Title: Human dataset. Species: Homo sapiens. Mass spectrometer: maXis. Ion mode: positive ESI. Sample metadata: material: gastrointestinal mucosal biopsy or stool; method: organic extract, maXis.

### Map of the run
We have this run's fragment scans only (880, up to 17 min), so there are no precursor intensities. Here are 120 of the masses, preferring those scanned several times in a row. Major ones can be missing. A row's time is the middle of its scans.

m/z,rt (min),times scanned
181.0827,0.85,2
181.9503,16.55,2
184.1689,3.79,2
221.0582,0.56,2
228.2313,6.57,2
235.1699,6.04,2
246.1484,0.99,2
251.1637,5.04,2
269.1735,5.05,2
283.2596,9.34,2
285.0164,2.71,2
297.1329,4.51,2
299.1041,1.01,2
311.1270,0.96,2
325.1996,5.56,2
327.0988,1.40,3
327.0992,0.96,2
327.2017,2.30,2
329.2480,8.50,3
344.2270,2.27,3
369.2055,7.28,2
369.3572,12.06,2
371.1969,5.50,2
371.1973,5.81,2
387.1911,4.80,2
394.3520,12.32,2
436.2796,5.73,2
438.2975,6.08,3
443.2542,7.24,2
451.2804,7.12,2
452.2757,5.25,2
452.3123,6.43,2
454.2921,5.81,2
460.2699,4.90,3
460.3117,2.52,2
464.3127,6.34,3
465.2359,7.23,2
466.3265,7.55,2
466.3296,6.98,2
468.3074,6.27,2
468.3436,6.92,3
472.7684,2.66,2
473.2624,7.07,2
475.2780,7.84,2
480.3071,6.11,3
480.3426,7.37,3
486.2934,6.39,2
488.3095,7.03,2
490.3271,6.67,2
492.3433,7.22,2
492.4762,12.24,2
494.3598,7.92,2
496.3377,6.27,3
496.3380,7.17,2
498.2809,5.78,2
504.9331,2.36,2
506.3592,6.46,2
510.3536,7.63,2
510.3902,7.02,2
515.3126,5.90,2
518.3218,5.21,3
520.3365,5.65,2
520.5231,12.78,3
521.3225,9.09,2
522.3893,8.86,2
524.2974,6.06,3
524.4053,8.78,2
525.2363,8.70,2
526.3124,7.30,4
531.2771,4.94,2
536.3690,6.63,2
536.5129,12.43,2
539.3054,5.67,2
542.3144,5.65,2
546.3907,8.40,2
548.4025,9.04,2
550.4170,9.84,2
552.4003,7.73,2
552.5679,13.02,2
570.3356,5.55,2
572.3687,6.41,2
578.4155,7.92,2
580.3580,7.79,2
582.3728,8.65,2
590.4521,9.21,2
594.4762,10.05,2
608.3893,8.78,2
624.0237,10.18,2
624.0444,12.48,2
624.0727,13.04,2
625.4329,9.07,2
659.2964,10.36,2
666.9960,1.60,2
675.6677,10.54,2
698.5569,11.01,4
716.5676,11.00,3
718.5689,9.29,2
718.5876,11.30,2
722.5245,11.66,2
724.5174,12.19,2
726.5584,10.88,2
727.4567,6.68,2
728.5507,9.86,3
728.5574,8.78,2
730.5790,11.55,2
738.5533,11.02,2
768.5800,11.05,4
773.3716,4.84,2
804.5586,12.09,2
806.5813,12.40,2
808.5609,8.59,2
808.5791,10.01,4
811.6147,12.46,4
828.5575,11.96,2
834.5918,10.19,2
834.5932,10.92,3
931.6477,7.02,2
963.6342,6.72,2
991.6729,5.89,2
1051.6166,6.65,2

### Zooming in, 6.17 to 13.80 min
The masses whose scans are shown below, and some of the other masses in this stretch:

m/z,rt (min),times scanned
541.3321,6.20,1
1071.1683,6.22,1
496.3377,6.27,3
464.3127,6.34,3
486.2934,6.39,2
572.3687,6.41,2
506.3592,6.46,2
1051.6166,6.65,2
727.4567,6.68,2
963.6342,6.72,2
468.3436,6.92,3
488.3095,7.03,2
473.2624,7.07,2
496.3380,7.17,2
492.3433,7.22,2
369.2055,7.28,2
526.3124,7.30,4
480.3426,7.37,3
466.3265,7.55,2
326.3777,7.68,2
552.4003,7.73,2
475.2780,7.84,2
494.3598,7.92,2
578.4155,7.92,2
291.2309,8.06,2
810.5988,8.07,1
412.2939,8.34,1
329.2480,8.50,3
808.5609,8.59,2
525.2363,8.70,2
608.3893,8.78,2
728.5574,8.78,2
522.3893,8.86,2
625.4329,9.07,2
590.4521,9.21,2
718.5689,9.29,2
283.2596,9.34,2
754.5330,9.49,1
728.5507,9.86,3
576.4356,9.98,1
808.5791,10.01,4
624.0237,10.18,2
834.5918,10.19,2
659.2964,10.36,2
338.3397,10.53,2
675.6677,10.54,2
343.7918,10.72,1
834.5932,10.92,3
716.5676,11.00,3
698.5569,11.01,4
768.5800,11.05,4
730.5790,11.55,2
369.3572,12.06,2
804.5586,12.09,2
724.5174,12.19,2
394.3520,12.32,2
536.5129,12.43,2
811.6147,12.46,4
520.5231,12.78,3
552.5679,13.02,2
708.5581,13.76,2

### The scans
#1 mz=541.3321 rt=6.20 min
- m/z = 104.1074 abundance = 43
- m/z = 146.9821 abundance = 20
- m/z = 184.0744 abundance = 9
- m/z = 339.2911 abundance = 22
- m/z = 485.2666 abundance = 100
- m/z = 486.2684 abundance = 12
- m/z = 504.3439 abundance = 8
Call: Neutral losses: C4H8 to 485.2666. Small ions: 104.1074 C5H14NO+. Often a marker: 104.1074 (choline); isomers are possible.

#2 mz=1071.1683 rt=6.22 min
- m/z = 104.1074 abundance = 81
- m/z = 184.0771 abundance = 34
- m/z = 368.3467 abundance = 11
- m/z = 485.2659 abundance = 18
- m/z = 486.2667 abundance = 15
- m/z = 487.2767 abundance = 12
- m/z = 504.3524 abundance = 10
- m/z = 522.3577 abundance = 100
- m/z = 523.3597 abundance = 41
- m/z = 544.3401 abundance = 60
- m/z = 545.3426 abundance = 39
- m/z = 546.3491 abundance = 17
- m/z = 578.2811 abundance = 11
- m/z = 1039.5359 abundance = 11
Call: Small ions: 104.1074 C5H14NO+. Often a marker: 104.1074 (choline); isomers are possible.

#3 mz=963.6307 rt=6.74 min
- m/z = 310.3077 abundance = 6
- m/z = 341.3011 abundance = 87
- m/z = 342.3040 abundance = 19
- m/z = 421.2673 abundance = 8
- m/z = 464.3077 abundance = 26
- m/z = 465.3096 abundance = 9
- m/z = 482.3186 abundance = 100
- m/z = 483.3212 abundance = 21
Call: Composition C46H97N2O14P2+; not identified further.

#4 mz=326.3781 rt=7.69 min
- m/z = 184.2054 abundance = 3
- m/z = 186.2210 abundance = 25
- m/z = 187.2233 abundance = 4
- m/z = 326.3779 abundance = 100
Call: [M]+ of C22H48N: Didecyl-dimethylammonium, CCCCCCCCCC[N+](C)(C)CCCCCCCCCC, or an isomer much like it.
Chance of each structure for C22H48N [M]+:
  0.48 Didecyl-dimethylammonium, CCCCCCCCCC[N+](C)(C)CCCCCCCCCC
  0.52 something else
Annotated peaks:
  184.2054 C12H26N+
  186.2210 C12H28N+
  326.3779 C22H48N+ (precursor)

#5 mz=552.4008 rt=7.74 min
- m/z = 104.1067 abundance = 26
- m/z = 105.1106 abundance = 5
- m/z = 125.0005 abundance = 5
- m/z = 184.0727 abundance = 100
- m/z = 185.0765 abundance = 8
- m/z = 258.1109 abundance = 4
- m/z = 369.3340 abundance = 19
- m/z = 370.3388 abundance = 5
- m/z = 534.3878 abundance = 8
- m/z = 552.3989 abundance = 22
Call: lysophosphatidylcholine; LPC 20:0; C28H58NO7P; [M+H]+.
Annotated peaks:
  104.1067 C5H14NO+
  125.0005 C2H6O4P+
  184.0727 C5H15NO4P+
  369.3340 C23H45O3+
  534.3878 C28H57NO6P+ loss of H2O
  552.3989 C28H59NO7P+ (precursor)

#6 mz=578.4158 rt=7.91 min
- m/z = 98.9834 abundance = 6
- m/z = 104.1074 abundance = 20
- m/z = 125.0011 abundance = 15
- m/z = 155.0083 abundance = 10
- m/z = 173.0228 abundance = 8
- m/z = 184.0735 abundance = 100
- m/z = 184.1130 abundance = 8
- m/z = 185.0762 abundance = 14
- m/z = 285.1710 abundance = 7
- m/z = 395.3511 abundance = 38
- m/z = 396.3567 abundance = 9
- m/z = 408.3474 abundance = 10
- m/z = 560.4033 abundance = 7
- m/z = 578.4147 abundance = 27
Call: Level 3: LPC 22:1 | C30H60NO7P | [M+H]+. The chain is known only by its carbons and double bonds.
Annotated peaks:
  98.9834 H4O4P+
  104.1074 C5H14NO+
  184.0735 C5H15NO4P+
  184.1130 C13H14N+
  395.3511 C25H47O3+
  408.3474 C25H46NO3+
  560.4033 C30H59NO6P+ loss of H2O
  578.4147 C30H61NO7P+ (precursor)

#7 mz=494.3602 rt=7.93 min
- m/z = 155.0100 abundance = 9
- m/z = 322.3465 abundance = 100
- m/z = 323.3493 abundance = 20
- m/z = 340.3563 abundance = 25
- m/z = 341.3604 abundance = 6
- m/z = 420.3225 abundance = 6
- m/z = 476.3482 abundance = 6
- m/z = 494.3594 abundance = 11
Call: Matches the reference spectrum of LPE O-20:1: C25H52NO6P, ion [M+H]+.
Annotated peaks:
  155.0100 C3H8O5P+
  322.3465 C22H44N+
  340.3563 C22H46NO+
  420.3225 C22H47NO4P+ loss of C3H6O2
  476.3482 C25H51NO5P+ loss of H2O
  494.3594 C25H53NO6P+ (precursor)

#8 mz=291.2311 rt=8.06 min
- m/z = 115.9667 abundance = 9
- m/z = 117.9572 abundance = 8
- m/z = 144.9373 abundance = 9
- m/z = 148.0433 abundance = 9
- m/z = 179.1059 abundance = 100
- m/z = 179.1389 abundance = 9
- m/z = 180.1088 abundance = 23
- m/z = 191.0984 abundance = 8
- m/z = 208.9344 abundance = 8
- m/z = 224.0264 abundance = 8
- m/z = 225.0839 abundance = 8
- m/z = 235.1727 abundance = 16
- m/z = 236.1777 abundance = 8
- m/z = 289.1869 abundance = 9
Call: Composition C19H31O2+; not identified further.
Annotated peaks:
  179.1059 C11H15O2+

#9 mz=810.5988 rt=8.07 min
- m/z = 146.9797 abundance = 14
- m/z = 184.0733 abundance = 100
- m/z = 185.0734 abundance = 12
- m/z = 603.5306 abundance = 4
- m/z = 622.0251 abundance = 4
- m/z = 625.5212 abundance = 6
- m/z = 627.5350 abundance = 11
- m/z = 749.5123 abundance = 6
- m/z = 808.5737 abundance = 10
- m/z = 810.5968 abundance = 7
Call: Probably PC 38:4, C46H84NO8P, as [M+H]+.
Annotated peaks:
  184.0733 C5H15NO4P+
  603.5306 C39H71O4+
  625.5212 C41H69O4+
  627.5350 C41H71O4+
  810.5968 C46H85NO8P+ (precursor)

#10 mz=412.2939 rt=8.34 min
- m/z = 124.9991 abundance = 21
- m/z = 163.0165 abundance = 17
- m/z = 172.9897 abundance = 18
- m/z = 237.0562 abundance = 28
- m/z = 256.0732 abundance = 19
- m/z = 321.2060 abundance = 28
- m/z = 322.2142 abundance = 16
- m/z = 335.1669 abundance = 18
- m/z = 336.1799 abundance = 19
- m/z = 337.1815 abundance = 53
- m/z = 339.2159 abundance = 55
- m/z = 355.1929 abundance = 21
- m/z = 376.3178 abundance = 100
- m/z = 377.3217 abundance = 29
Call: Neutral losses: HCl to 376.3178.

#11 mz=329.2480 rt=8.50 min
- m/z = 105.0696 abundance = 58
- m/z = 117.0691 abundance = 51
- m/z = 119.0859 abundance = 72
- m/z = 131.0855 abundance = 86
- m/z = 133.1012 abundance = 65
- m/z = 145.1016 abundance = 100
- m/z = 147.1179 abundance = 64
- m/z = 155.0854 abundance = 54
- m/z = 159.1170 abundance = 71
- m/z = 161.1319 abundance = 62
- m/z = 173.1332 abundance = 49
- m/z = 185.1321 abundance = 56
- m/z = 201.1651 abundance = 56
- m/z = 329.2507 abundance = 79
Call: Tentative: FA 22:6 (C22H32O2, [M+H]+).
Annotated peaks:
  105.0696 C8H9+
  117.0691 C9H9+
  119.0859 C9H11+
  131.0855 C10H11+
  133.1012 C10H13+
  145.1016 C11H13+
  159.1170 C12H15+
  161.1319 C12H17+
  173.1332 C13H17+
  185.1321 C14H17+

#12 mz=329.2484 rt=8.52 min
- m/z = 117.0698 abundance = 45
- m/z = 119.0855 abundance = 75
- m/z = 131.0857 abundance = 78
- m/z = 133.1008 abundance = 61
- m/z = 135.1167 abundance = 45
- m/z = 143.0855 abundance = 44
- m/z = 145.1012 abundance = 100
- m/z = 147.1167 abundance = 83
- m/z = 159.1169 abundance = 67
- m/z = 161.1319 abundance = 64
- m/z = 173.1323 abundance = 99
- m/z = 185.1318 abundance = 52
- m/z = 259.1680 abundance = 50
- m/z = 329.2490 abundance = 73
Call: C22H32O2, [M+H]+: FA 22:6 or an isomer (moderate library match). Compound class: fatty acid.
Annotated peaks:
  117.0698 C9H9+
  119.0855 C9H11+
  131.0857 C10H11+
  133.1008 C10H13+
  135.1167 C10H15+
  143.0855 C11H11+
  145.1012 C11H13+
  147.1167 C11H15+
  159.1169 C12H15+
  161.1319 C12H17+
  173.1323 C13H17+
  185.1318 C14H17+
  329.2490 C22H33O2+ (precursor)

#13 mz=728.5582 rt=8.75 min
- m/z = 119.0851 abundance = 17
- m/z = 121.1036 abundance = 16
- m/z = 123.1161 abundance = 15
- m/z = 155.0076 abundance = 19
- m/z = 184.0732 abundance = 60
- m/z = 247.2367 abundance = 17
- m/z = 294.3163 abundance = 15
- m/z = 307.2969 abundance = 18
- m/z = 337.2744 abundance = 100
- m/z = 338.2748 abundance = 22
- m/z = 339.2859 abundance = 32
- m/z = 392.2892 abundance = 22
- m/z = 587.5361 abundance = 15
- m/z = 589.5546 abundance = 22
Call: Composition C41H79NO7P+; not identified further. Class: Glycerophospholipids.
Annotated peaks:
  119.0851 C9H11+
  123.1161 C9H15+
  184.0732 C5H15NO4P+
  294.3163 C20H40N+
  307.2969 C21H39O+
  337.2744 C21H37O3+
  339.2859 C21H39O3+
  392.2892 C20H43NO4P+
  587.5361 C39H71O3+
  589.5546 C39H73O3+

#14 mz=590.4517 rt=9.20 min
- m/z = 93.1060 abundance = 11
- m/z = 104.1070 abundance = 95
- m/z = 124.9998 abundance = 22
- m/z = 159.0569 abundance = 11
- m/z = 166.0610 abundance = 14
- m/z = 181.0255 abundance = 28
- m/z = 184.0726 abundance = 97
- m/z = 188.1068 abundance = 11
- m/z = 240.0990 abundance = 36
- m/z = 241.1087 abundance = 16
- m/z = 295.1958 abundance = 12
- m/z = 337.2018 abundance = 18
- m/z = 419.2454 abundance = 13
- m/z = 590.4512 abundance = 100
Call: A weak lead: LPC O-24:2, C32H64NO6P, [M+H]+.
Annotated peaks:
  104.1070 C5H14NO+
  124.9998 C2H6O4P+
  166.0610 C5H13NO3P+
  181.0255 C5H10O5P+
  184.0726 C5H15NO4P+
  188.1068 C12H14NO+
  240.0990 C8H19NO5P+
  590.4512 C32H65NO6P+ (precursor)

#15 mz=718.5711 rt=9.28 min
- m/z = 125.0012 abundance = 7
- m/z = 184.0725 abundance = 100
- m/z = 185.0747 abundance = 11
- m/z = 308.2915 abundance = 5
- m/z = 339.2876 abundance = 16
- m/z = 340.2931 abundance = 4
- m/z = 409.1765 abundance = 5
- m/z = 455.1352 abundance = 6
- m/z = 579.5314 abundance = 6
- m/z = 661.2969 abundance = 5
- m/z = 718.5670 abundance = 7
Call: [M+H]+ of PC O-32:1, C40H80NO7P (rule-based lipid annotation). Sum composition; the individual chains are not resolved.
Annotated peaks:
  184.0725 C5H15NO4P+
  308.2915 C20H38NO+
  339.2876 C21H39O3+
  579.5314 C37H71O4+
  718.5670 C40H81NO7P+ (precursor)

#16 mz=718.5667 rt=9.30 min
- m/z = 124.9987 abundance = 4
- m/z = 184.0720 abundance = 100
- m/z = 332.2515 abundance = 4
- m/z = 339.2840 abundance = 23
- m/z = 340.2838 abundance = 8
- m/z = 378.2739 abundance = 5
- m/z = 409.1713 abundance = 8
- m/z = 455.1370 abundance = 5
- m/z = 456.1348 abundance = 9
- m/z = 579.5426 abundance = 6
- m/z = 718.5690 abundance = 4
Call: A weak lead: PC O-32:1, C40H80NO7P, [M+H]+.
Annotated peaks:
  124.9987 C2H6O4P+
  184.0720 C5H15NO4P+
  340.2838 C20H38NO3+
  378.2739 C19H41NO4P+
  718.5690 C40H81NO7P+ (precursor)

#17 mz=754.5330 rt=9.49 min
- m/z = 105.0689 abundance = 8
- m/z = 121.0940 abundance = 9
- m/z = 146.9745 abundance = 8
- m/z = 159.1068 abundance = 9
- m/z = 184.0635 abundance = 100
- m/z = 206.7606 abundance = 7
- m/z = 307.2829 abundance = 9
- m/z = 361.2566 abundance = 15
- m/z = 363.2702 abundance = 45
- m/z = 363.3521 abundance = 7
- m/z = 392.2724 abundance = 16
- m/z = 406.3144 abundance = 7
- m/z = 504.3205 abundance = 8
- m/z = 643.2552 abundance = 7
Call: Tentative composition C42H77NO8P+. A better scan would help confirm this.
Annotated peaks:
  105.0689 C8H9+

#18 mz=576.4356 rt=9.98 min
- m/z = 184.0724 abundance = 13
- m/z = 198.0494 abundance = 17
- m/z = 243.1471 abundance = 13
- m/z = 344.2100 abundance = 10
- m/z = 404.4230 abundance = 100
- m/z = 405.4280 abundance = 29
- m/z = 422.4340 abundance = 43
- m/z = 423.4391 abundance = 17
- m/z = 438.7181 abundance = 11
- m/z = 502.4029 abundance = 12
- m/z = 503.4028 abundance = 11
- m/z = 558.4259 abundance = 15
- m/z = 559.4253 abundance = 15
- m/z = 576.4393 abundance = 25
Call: Neutral losses: H2O to 558.4259. Candidate ion formulas, none certain: C33H58N3O5+ 0.31.

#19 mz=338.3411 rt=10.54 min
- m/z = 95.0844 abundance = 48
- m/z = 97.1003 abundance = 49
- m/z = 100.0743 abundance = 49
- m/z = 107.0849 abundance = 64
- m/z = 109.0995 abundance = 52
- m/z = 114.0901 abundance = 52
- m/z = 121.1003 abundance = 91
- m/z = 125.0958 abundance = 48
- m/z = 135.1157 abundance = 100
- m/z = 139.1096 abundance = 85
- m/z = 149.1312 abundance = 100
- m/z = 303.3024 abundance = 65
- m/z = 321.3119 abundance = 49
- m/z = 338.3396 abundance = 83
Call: Likely formula C22H43NO ([M+H]+, ion C22H44NO+).
Annotated peaks:
  95.0844 C7H11+
  97.1003 C7H13+
  100.0743 C5H10NO+
  107.0849 C8H11+
  109.0995 C8H13+
  114.0901 C6H12NO+
  121.1003 C9H13+
  125.0958 C8H13O+
  135.1157 C10H15+
  149.1312 C11H17+
  303.3024 C22H39+ loss of H2O + NH3
  321.3119 C22H41O+ loss of NH3
  338.3396 C22H44NO+ (precursor)

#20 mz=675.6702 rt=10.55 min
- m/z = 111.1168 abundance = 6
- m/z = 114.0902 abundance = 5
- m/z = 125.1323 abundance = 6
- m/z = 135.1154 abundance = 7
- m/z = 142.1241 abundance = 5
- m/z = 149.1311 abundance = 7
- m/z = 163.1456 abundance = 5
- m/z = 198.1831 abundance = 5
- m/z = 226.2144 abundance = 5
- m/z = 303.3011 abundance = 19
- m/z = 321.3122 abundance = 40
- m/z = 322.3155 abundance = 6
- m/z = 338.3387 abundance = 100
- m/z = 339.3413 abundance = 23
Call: Appears at about the same time as scan 19, and the two masses fit one molecule, C22H43NO, as [M+H]+ there and [2M+H]+ here. That would make the ion C44H87N2O2+.
Annotated peaks:
  111.1168 C8H15+
  114.0902 C6H12NO+
  125.1323 C9H17+
  135.1154 C10H15+
  149.1311 C11H17+
  198.1831 C12H24NO+
  226.2144 C14H28NO+
  303.3011 C17H39N2O2+
  321.3122 C22H41O+
  338.3387 C22H44NO+

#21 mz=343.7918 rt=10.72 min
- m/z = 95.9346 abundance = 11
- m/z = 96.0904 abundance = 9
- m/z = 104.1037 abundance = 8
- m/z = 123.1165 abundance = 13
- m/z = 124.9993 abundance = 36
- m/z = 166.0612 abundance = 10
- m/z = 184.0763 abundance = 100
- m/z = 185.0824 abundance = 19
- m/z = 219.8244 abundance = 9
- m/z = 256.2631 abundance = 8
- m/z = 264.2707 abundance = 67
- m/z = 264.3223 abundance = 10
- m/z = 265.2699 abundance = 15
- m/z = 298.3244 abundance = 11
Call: Small ions: 123.1165 C9H15+.

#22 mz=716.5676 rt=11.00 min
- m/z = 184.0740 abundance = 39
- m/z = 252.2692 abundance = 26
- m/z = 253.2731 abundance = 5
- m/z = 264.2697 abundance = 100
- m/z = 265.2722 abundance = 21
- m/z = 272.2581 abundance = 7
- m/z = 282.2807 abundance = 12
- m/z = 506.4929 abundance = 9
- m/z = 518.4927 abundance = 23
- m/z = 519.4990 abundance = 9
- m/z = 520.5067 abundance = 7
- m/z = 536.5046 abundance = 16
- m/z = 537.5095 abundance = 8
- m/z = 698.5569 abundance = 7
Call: [M+H]+ of C40H77NO9. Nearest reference: HexCer 34:1;O3; the fit is partial.
Annotated peaks:
  252.2692 C17H34N+
  264.2697 C18H34N+
  272.2581 C16H34NO2+
  282.2807 C18H36NO+
  506.4929 C33H64NO2+
  518.4927 C34H64NO2+
  520.5067 C34H66NO2+
  536.5046 C34H66NO3+
  698.5569 C40H76NO8+ loss of H2O

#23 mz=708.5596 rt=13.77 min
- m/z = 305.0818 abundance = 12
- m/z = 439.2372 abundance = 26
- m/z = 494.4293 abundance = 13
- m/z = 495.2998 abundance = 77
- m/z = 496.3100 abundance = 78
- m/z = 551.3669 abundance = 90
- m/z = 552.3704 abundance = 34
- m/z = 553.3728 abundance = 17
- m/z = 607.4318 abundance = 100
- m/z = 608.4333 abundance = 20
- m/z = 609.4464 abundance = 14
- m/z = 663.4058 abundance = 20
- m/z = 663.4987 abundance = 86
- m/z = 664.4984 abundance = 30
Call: Neutral losses: C2H7N to 663.4987. Candidate ion formulas, none certain: C38H78NO10+ 0.11.

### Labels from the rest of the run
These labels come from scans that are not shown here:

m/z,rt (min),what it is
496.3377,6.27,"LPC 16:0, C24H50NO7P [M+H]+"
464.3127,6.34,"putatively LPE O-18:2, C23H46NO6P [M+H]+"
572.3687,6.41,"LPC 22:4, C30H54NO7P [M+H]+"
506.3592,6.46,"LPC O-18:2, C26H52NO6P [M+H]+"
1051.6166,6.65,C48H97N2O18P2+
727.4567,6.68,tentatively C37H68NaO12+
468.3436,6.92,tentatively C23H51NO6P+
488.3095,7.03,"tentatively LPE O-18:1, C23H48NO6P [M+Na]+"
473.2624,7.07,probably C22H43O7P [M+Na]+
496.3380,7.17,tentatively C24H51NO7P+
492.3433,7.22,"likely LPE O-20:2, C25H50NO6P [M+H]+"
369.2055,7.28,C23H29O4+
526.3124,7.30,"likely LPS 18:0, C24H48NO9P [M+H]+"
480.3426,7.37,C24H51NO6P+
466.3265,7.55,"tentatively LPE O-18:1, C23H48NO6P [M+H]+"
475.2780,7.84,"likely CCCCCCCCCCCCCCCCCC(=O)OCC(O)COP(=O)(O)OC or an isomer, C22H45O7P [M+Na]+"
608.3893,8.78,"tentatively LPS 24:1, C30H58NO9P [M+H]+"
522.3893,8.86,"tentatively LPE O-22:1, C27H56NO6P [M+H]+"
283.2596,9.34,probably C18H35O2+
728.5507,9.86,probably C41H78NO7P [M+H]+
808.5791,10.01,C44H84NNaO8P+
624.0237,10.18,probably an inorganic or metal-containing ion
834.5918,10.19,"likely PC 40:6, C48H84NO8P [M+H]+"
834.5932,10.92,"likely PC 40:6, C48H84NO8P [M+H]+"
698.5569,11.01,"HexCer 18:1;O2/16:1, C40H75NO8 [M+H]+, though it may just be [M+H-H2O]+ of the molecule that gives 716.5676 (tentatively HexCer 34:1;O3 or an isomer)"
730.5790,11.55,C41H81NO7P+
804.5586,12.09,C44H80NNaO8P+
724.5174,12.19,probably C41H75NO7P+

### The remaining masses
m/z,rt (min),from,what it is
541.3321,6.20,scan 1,unlabelled
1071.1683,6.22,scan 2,unlabelled
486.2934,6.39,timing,probably [M+Na]+ of the molecule that gives 464.3127 (putatively LPE O-18:2)
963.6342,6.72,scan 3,probably C46H97N2O14P2+
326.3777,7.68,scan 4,"Didecyl-dimethylammonium or an isomer, C22H48N [M]+, usually a lab contaminant"
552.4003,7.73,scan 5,"LPC 20:0, C28H58NO7P [M+H]+"
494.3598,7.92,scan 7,"putatively LPE O-20:1, C25H52NO6P [M+H]+"
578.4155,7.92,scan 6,"LPC 22:1, C30H60NO7P [M+H]+"
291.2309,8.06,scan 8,C19H31O2+
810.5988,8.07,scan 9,"likely PC 38:4, C46H84NO8P [M+H]+"
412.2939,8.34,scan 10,unlabelled
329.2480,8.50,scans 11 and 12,"tentatively FA 22:6 or an isomer, C22H32O2 [M+H]+"
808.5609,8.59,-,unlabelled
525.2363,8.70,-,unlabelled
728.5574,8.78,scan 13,C41H79NO7P+
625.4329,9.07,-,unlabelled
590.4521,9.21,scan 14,"tentatively LPC O-24:2, C32H64NO6P [M+H]+"
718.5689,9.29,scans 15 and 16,"PC O-32:1, C40H80NO7P [M+H]+"
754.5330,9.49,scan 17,tentatively C42H77NO8P+
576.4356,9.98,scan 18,unlabelled
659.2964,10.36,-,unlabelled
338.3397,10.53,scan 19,probably C22H43NO [M+H]+
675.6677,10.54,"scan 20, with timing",probably [2M+H]+ of the molecule that gives 338.3397 (C22H43NO)
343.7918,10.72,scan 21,unlabelled
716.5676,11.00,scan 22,"tentatively HexCer 34:1;O3 or an isomer, C40H77NO9 [M+H]+"
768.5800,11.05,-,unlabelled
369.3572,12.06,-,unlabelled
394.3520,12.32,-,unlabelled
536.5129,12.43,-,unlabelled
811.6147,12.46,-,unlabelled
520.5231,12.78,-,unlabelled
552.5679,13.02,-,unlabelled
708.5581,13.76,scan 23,unlabelled

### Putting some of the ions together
- At 6.34 min, 2 masses probably come from one molecule, putatively LPE O-18:2 (C23H46NO6P): 464.3127 [M+H]+ and 486.2934 [M+Na]+.
- At 10.53 min, 2 masses probably come from one molecule, C22H43NO: 338.3397 [M+H]+ and 675.6677 [2M+H]+.